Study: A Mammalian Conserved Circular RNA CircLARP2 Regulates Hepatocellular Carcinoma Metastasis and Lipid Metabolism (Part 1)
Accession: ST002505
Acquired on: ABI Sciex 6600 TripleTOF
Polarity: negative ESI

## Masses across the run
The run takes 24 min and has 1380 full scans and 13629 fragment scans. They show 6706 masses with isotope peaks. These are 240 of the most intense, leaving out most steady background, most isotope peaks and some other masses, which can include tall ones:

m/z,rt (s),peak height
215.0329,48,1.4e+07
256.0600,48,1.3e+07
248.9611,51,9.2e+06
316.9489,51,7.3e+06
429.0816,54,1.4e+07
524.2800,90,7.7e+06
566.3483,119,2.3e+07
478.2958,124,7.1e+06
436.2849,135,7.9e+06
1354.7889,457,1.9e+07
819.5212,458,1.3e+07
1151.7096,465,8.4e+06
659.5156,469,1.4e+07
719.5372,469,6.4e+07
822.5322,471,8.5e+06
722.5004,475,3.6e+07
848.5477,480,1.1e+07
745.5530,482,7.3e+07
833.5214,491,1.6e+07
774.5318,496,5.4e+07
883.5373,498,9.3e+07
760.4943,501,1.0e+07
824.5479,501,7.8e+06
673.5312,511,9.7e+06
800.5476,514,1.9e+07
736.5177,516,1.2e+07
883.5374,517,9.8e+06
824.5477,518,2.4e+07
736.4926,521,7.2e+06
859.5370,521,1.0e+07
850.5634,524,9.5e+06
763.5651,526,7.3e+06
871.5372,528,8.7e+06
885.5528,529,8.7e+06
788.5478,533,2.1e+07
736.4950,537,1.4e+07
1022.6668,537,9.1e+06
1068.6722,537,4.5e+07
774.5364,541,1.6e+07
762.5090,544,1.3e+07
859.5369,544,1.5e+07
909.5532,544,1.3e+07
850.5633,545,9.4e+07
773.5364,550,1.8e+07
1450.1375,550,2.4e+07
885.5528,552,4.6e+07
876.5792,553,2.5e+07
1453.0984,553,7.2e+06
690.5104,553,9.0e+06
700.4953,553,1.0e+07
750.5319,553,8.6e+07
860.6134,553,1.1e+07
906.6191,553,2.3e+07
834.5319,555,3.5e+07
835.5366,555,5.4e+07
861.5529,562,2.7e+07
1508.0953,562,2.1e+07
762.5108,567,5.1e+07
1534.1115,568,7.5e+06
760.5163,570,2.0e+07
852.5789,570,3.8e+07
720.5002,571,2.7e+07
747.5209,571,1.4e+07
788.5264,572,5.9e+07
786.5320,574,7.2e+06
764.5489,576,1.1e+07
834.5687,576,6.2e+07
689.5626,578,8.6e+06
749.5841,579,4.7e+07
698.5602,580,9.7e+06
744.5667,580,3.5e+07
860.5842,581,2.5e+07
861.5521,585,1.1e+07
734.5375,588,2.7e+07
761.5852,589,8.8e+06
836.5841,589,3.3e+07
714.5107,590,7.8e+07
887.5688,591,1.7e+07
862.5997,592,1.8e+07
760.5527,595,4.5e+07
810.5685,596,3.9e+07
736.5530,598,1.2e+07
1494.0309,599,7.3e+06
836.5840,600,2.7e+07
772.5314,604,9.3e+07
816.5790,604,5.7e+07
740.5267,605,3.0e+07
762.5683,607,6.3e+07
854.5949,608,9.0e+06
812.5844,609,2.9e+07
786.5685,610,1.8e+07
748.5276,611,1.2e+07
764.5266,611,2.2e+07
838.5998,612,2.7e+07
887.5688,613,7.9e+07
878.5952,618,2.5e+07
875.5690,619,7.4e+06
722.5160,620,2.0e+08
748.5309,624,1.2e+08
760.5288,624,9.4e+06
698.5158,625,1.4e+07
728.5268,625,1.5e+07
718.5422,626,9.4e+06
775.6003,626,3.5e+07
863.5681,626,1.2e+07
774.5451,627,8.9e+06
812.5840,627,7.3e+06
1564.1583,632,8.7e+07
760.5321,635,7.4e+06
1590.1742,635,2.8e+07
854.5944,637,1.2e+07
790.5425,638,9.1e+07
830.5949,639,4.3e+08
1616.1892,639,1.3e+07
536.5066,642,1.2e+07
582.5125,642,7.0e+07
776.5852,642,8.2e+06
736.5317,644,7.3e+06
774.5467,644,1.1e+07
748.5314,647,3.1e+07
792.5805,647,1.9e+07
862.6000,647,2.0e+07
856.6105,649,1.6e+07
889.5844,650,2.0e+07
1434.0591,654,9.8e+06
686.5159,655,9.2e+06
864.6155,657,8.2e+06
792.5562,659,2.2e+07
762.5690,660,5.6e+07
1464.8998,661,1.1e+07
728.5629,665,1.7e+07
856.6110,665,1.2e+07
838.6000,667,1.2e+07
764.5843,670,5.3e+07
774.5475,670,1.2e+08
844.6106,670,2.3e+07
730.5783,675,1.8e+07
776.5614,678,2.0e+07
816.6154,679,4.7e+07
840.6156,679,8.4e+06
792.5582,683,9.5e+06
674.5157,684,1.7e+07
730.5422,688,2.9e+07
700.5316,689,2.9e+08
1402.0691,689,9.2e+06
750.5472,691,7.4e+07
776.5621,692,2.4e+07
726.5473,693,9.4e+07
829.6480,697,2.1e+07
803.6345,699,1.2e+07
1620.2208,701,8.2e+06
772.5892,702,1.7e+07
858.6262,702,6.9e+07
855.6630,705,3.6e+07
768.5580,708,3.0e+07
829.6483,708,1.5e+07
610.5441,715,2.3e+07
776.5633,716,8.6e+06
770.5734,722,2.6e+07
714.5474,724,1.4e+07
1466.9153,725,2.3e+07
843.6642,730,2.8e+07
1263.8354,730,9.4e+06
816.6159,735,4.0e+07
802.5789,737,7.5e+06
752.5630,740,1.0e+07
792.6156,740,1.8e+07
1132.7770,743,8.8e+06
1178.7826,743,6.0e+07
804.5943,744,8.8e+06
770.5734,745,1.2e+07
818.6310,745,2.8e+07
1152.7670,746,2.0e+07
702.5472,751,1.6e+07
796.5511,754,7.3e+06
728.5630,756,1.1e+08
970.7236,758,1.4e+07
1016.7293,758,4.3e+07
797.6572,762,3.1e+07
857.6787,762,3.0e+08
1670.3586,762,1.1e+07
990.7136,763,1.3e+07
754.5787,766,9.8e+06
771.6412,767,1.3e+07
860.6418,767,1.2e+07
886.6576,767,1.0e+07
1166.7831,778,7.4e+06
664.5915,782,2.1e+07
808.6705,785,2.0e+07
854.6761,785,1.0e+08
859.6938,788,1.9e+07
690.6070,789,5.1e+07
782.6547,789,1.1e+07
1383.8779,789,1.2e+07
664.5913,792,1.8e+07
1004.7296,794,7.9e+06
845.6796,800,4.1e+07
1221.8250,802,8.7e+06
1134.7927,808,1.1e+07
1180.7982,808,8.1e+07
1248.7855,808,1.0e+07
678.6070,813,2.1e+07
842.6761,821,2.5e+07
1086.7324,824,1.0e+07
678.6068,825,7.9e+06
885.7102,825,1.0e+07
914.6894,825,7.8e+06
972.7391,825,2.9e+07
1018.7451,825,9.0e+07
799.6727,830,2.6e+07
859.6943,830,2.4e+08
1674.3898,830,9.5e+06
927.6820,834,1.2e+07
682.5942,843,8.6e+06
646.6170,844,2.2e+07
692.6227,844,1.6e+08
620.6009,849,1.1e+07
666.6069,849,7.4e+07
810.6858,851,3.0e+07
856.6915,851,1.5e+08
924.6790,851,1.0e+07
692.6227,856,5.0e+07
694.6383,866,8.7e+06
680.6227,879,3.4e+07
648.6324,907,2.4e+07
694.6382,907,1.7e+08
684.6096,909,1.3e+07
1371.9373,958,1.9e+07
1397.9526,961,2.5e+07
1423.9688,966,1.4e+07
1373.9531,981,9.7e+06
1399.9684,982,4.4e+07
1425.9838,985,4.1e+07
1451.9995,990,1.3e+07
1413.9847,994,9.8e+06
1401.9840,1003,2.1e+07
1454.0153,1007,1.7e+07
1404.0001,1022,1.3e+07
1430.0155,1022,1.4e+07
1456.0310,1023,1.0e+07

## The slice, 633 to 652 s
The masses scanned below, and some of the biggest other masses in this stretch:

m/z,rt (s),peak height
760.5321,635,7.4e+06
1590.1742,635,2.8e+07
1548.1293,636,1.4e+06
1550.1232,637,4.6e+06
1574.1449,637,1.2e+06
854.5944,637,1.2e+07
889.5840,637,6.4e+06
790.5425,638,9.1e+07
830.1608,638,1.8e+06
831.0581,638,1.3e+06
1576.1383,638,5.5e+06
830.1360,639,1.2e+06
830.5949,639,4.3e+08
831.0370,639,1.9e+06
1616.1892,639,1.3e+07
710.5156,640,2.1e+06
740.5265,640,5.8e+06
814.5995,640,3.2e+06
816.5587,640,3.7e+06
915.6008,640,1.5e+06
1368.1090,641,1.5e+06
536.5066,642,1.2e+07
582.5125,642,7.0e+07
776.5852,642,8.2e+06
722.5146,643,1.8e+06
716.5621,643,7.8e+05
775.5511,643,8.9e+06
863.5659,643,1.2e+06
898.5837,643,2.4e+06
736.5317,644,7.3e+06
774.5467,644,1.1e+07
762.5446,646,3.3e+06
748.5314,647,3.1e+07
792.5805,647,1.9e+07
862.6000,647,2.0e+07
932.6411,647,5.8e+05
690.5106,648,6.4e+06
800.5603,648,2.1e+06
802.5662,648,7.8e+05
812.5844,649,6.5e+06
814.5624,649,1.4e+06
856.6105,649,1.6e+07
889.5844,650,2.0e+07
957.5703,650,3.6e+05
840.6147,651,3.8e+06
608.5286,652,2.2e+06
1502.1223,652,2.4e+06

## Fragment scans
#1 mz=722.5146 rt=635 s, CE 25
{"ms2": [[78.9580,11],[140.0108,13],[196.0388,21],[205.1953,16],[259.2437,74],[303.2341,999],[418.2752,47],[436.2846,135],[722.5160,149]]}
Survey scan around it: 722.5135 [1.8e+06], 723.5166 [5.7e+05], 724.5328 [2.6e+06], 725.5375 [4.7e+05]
Likely formula C41H74NO7P ([M-H]-, ion C41H73NO7P-). Class: Glycerophospholipids.
Peak assignments: 722.5160: C41H73NO7P- (precursor) | 436.2846: C21H43NO6P- | 418.2752: C21H41NO5P- | 303.2341: C20H31O2- | 259.2437: C19H31-

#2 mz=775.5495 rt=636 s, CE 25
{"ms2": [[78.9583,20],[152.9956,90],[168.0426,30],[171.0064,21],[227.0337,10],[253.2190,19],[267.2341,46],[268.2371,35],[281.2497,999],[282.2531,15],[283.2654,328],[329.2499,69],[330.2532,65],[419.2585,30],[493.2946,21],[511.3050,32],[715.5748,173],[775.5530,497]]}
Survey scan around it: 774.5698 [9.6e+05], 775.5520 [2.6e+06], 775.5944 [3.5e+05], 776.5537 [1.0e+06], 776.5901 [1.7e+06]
Lipid: PG 18:0_18:1 (C42H81O10P, [M-H]-). Chain lengths come from the fragments; sn-positions and double-bond positions are open.
Peak assignments: 775.5530: C42H80O10P- (precursor) | 329.2499: C22H33O2- | 283.2654: C18H35O2- | 281.2497: C18H33O2- | 267.2341: C17H31O2- | 152.9956: C3H6O5P-

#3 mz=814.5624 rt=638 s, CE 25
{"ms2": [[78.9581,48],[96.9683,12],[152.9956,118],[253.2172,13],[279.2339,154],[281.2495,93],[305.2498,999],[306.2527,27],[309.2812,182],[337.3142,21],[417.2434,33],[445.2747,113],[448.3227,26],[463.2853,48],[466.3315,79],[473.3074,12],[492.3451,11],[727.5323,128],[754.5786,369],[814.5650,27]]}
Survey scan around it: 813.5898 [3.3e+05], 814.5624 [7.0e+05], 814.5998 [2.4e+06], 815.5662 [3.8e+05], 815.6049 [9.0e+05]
Lipid PS 38:2 (C44H82NO10P, [M-H]-); chains and positions are not fixed.
Peak assignments: 814.5650: C44H81NO10P- (precursor) | 727.5323: C41H76O8P- loss of C3H5NO2 | 466.3315: C23H49NO6P- | 463.2853: C23H44O7P- | 445.2747: C23H42O6P- | 309.2812: C20H37O2- | 305.2498: C20H33O2- | 281.2495: C18H33O2- | 279.2339: C18H31O2- | 152.9956: C3H6O5P-

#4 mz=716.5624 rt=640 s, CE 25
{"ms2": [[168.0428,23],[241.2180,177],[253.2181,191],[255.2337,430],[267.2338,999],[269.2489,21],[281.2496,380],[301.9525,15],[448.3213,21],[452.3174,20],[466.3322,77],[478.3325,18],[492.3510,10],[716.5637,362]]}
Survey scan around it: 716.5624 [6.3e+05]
Composition C40H79NO7P-; not identified further. Class: Glycerophospholipids.
Peak assignments: 716.5637: C40H79NO7P- (precursor) | 466.3322: C23H49NO6P- | 281.2496: C18H33O2- | 267.2338: C17H31O2- | 255.2337: C16H31O2- | 253.2181: C16H29O2- | 241.2180: C15H29O2-

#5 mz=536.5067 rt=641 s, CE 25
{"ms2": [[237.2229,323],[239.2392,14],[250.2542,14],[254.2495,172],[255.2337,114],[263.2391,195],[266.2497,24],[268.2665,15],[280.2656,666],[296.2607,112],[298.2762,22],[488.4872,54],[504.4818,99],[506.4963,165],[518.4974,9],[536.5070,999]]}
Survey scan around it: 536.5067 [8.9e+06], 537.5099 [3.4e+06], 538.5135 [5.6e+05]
Cer 34:1;O2, C34H67NO3, [M-H]- (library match). Only the total of carbons and double bonds is known. Compound class: ceramide.
Peak assignments: 536.5070: C34H66NO3- (precursor) | 506.4963: C33H64NO2- loss of CH2O | 504.4818: C33H62NO2- loss of CH4O | 296.2607: C18H34NO2- | 280.2656: C18H34NO- | 263.2391: C18H31O- | 255.2337: C16H31O2- | 254.2495: C16H32NO- | 237.2229: C16H29O-

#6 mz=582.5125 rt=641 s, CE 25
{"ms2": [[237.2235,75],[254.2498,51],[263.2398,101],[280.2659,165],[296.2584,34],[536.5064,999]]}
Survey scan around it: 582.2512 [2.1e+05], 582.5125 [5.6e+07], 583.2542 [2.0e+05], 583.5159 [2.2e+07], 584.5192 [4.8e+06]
Comes out with scan 5, and the two masses fit one molecule, C34H67NO3, as [M-H]- there and [M+HCOO]- here. The ion is then C35H68NO5-.
Peak assignments: 536.5064: C34H66NO3- loss of CH2O2 | 280.2659: C18H34NO- | 263.2398: C18H31O- | 254.2498: C16H32NO- | 237.2235: C16H29O-

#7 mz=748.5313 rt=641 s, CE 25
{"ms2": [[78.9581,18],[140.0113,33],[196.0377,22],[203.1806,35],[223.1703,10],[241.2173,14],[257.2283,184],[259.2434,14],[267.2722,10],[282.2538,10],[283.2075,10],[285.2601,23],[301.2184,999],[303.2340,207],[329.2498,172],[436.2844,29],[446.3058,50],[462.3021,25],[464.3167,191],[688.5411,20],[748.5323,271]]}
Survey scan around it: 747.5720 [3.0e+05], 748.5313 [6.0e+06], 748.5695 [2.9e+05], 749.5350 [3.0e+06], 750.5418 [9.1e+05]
Likely formula C43H76NO7P ([M-H]-, ion C43H75NO7P-). Class: Glycerophospholipids.
Peak assignments: 748.5323: C43H75NO7P- (precursor) | 464.3167: C23H47NO6P- | 446.3058: C23H45NO5P- | 329.2498: C22H33O2- | 303.2340: C20H31O2- | 301.2184: C20H29O2- | 257.2283: C19H29-

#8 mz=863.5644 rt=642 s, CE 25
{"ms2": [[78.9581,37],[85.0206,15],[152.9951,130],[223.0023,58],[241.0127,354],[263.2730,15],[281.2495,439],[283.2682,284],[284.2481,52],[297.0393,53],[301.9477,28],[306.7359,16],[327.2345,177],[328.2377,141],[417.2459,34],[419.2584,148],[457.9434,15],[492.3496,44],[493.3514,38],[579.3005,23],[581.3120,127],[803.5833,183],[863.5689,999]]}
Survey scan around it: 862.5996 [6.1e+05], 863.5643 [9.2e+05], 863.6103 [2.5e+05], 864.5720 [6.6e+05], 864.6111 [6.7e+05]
Composition C45H84O13P-; not identified further. Class: Glycerophospholipids.
Peak assignments: 863.5689: C45H84O13P- (precursor) | 581.3120: C27H50O11P- | 419.2584: C21H40O6P- | 417.2459: C28H33O3- | 327.2345: C22H31O2- | 297.0393: C9H14O9P- | 281.2495: C18H33O2- | 241.0127: C6H10O8P- | 223.0023: C6H8O7P-

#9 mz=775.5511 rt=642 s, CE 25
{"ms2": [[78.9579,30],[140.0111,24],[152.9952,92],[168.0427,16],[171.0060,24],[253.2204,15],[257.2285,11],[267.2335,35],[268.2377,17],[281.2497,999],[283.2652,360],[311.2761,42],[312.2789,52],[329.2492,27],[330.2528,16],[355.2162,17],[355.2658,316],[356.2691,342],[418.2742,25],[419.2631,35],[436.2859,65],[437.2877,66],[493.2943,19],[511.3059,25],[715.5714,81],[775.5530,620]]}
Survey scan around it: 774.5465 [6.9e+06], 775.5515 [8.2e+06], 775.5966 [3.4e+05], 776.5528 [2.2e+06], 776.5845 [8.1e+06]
The fragments point to phosphatidylglycerol (or its isomer BMP): PG 18:0_18:1, C42H81O10P, [M-H]-. Chain lengths come from the fragments; sn-positions and double-bond positions are open.
Peak assignments: 775.5530: C42H80O10P- (precursor) | 355.2658: C24H35O2- | 311.2761: C23H35- | 283.2652: C18H35O2- | 281.2497: C18H33O2-

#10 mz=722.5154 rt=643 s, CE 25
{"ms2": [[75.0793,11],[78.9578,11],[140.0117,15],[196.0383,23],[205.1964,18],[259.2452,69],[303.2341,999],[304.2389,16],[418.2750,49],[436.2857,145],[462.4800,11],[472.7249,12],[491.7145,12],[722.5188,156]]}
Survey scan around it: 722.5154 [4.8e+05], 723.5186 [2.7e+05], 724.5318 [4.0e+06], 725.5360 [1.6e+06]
Likely formula C41H74NO7P ([M-H]-, ion C41H73NO7P-). Class: Glycerophospholipids.
Peak assignments: 722.5188: C41H73NO7P- (precursor) | 436.2857: C21H43NO6P- | 418.2750: C21H41NO5P- | 303.2341: C20H31O2-

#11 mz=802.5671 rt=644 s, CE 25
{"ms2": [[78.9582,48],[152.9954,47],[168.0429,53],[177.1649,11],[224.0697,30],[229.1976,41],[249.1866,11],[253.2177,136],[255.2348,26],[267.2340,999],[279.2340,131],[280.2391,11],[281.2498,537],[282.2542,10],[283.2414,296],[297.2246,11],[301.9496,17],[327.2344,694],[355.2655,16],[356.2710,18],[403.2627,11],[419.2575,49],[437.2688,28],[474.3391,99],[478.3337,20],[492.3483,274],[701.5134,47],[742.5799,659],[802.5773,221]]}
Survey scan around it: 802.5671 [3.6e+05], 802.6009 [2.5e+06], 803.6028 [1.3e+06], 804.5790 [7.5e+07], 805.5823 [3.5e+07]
Likely formula C43H82NO10P ([M-H]-, ion C43H81NO10P-). Class: Glycerophospholipids. The spectrum may be mixed.
Peak assignments: 701.5134: C39H74O8P- loss of C4H7NO2 | 492.3483: C25H51NO6P- | 419.2575: C21H40O6P- | 327.2344: C22H31O2- | 281.2498: C18H33O2- | 279.2340: C18H31O2- | 267.2340: C17H31O2- | 253.2177: C16H29O2- | 229.1976: C17H25- | 168.0429: C4H11NO4P- | 152.9954: C3H6O5P-

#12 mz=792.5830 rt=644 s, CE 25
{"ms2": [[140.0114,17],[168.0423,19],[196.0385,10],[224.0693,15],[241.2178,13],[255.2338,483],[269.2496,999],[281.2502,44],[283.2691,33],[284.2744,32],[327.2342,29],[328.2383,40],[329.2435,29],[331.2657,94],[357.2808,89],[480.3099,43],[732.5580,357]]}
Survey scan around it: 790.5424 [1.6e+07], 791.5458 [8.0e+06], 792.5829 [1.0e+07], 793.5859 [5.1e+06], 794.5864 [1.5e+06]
Likely formula C41H82NO8P ([M+HCOO]-, ion C42H83NO10P-). Class: Glycerophospholipids.
Peak assignments: 732.5580: C40H79NO8P- loss of C2H4O2 | 480.3099: C23H47NO7P- | 357.2808: C24H37O2- | 331.2657: C22H35O2- | 281.2502: C18H33O2- | 269.2496: C17H33O2- | 255.2338: C16H31O2-

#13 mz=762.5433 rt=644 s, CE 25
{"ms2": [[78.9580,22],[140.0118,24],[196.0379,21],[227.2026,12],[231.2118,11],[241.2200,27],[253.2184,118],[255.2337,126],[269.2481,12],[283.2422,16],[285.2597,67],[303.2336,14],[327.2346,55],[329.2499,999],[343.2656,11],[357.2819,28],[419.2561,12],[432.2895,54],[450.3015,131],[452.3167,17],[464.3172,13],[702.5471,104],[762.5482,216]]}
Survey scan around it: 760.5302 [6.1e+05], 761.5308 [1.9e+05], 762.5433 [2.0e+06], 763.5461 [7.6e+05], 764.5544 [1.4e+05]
Tentative composition C44H77NO7P-.
Peak assignments: 762.5482: C44H77NO7P- (precursor) | 450.3015: C22H45NO6P- | 432.2895: C22H43NO5P- | 329.2499: C22H33O2- | 327.2346: C22H31O2- | 285.2597: C21H33- | 255.2337: C16H31O2- | 253.2184: C16H29O2-

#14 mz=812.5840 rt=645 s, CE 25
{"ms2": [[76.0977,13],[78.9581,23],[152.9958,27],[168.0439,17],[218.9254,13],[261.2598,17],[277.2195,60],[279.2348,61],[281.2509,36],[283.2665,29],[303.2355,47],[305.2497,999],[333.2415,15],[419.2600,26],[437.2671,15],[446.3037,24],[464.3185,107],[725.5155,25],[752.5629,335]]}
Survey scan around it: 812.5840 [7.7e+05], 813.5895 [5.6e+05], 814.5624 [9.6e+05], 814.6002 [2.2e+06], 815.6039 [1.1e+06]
Likely formula C44H82NO7P ([M+HCOO]-, ion C45H83NO9P-). Class: Glycerophospholipids.
Peak assignments: 752.5629: C43H79NO7P- loss of C2H4O2 | 305.2497: C20H33O2- | 279.2348: C18H31O2-

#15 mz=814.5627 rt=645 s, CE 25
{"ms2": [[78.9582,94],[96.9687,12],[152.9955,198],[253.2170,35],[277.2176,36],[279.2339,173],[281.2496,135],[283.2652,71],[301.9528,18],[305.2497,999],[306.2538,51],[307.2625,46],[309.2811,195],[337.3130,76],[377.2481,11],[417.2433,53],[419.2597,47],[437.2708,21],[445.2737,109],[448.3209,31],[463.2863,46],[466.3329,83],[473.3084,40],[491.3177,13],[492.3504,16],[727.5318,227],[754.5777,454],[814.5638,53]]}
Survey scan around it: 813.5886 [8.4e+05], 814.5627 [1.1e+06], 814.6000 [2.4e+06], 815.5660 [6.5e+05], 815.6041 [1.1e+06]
Comes out with scan 12, and together they fit one molecule, C41H82NO8P, as [M+HCOO]- there and [M-H+HCOONa]- here. That would make the ion C42H82NNaO10P-.
Peak assignments: 814.5638: C42H82NNaO10P- (precursor) | 727.5318: C41H76O8P- | 466.3329: C23H49NO6P- | 419.2597: C28H35O3- | 337.3130: C22H41O2- | 309.2811: C20H37O2- | 307.2625: C18H36NaO2- | 305.2497: C20H33O2- | 283.2652: C18H35O2- | 281.2496: C18H33O2- | 279.2339: C18H31O2-

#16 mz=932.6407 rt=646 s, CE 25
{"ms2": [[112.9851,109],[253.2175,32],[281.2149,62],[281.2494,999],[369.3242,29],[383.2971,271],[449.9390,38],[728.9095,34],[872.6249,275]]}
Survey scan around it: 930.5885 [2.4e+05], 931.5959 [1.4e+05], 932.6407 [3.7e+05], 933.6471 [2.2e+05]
Fragments are those of a phosphatidylcholine. Mass fits PC 18:1_26:6, C52H90NO8P, as [M+HCOO]-. Double-bond positions are not determined.
Peak assignments: 383.2971: C26H39O2- | 281.2494: C18H33O2-

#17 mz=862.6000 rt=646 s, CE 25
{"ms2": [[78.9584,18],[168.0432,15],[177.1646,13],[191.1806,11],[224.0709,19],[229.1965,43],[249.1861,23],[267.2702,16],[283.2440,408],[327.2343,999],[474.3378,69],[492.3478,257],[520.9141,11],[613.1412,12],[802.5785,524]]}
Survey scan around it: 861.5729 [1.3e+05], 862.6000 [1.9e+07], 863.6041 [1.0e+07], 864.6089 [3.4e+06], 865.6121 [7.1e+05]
Likely formula C48H84NO7P ([M+HCOO]-, ion C49H85NO9P-). Class: Glycerophospholipids.
Peak assignments: 802.5785: C47H81NO7P- loss of C2H4O2 | 492.3478: C25H51NO6P- | 327.2343: C22H31O2- | 283.2440: C21H31- | 229.1965: C17H25-

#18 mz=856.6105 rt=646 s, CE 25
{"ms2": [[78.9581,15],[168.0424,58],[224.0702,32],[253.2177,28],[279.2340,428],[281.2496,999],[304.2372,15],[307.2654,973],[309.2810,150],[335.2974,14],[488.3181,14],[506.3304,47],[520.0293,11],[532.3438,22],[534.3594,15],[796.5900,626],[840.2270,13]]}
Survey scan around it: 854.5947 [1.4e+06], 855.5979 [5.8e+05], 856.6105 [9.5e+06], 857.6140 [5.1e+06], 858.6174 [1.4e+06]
Level 3: PC 18:1_20:2 | C46H86NO8P | [M+HCOO]-. Double-bond positions are not determined.
Peak assignments: 796.5900: C45H83NO8P- loss of C2H4O2 | 309.2810: C20H37O2- | 307.2654: C20H35O2- | 281.2496: C18H33O2- | 279.2340: C18H31O2-

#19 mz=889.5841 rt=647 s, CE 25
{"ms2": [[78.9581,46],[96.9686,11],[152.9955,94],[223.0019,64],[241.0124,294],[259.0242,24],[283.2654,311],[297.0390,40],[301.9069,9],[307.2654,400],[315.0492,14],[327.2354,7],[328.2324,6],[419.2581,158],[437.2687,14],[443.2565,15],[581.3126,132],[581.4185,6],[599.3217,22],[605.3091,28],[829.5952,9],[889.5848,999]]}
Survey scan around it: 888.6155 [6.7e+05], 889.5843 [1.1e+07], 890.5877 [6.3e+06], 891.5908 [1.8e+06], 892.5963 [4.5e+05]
Level 3: PI 18:0_20:2 | C47H87O13P | [M-H]-.
Peak assignments: 889.5848: C47H86O13P- (precursor) | 599.3217: C27H52O12P- | 581.3126: C27H50O11P- | 419.2581: C21H40O6P- | 307.2654: C20H35O2- | 297.0390: C9H14O9P- | 283.2654: C18H35O2- | 259.0242: C6H12O9P- | 241.0124: C6H10O8P- | 223.0019: C6H8O7P- | 152.9955: C3H6O5P-

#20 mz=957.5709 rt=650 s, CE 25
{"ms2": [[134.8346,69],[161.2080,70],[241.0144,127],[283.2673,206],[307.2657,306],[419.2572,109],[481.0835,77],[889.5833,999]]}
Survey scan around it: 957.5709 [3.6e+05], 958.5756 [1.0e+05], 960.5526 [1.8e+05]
Elutes with scan 19, and the two masses fit one molecule, C47H87O13P, as [M-H]- there and [M-H+HCOONa]- here. Tentatively the lipid PI 38:2 (C47H87O13P, [M-H+HCOONa]-). This ion alone may not settle the call.
Peak assignments: 307.2657: C20H35O2-

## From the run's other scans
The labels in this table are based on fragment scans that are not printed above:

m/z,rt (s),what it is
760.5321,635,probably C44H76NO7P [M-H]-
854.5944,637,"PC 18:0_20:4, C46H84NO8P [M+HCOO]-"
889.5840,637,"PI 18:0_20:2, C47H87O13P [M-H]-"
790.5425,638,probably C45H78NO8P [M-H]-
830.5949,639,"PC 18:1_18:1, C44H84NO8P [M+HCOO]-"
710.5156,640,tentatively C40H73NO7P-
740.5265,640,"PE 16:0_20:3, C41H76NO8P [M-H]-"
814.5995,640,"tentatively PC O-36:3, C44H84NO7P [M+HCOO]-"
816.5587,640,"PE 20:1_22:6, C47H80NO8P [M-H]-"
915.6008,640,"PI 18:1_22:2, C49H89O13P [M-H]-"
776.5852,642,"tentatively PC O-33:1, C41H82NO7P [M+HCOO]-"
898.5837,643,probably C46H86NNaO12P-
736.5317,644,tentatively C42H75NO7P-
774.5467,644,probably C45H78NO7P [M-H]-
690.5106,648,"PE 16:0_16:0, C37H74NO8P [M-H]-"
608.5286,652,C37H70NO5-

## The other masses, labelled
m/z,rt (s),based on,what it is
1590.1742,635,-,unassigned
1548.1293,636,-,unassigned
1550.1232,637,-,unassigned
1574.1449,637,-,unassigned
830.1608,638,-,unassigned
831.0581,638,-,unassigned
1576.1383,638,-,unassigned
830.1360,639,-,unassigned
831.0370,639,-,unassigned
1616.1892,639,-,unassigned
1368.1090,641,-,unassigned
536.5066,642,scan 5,"putatively Cer 34:1;O2, C34H67NO3 [M-H]-"
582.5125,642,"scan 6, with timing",probably [M+HCOO]- of the molecule that gives 536.5066 (putatively Cer 34:1;O2)
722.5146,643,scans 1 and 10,probably C41H74NO7P [M-H]-
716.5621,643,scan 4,C40H79NO7P-
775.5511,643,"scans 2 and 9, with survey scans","probably an isotope peak of 774.5467, and not the ion that its scan alone suggests"
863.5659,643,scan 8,C45H84O13P-
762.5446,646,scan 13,tentatively C44H77NO7P-
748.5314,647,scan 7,probably C43H76NO7P [M-H]-
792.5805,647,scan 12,probably C41H82NO8P [M+HCOO]-
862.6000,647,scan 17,probably C48H84NO7P [M+HCOO]-
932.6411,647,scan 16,"PC 18:1_26:6, C52H90NO8P [M+HCOO]-"
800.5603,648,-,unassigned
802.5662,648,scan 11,probably C43H82NO10P [M-H]- (the spectrum may be mixed)
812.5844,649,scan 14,probably C44H82NO7P [M+HCOO]-
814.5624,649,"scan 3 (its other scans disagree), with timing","PS 38:2, C44H82NO10P [M-H]-, though it may just be [M-H+HCOONa]- of the molecule that gives 792.5805 (C41H82NO8P)"
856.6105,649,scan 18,"PC 18:1_20:2, C46H86NO8P [M+HCOO]-"
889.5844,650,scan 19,"PI 18:0_20:2, C47H87O13P [M-H]-"
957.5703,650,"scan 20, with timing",probably [M-H+HCOONa]- of the molecule that gives 889.5844 (PI 18:0_20:2)
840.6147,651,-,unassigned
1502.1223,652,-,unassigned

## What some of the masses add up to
- At 642 s, 2 masses probably come from one molecule, putatively Cer 34:1;O2 (C34H67NO3): 536.5066 [M-H]- and 582.5125 [M+HCOO]-.
- At 650 s, 2 masses probably come from one molecule, PI 18:0_20:2 (C47H87O13P): 889.5844 [M-H]- and 957.5703 [M-H+HCOONa]-.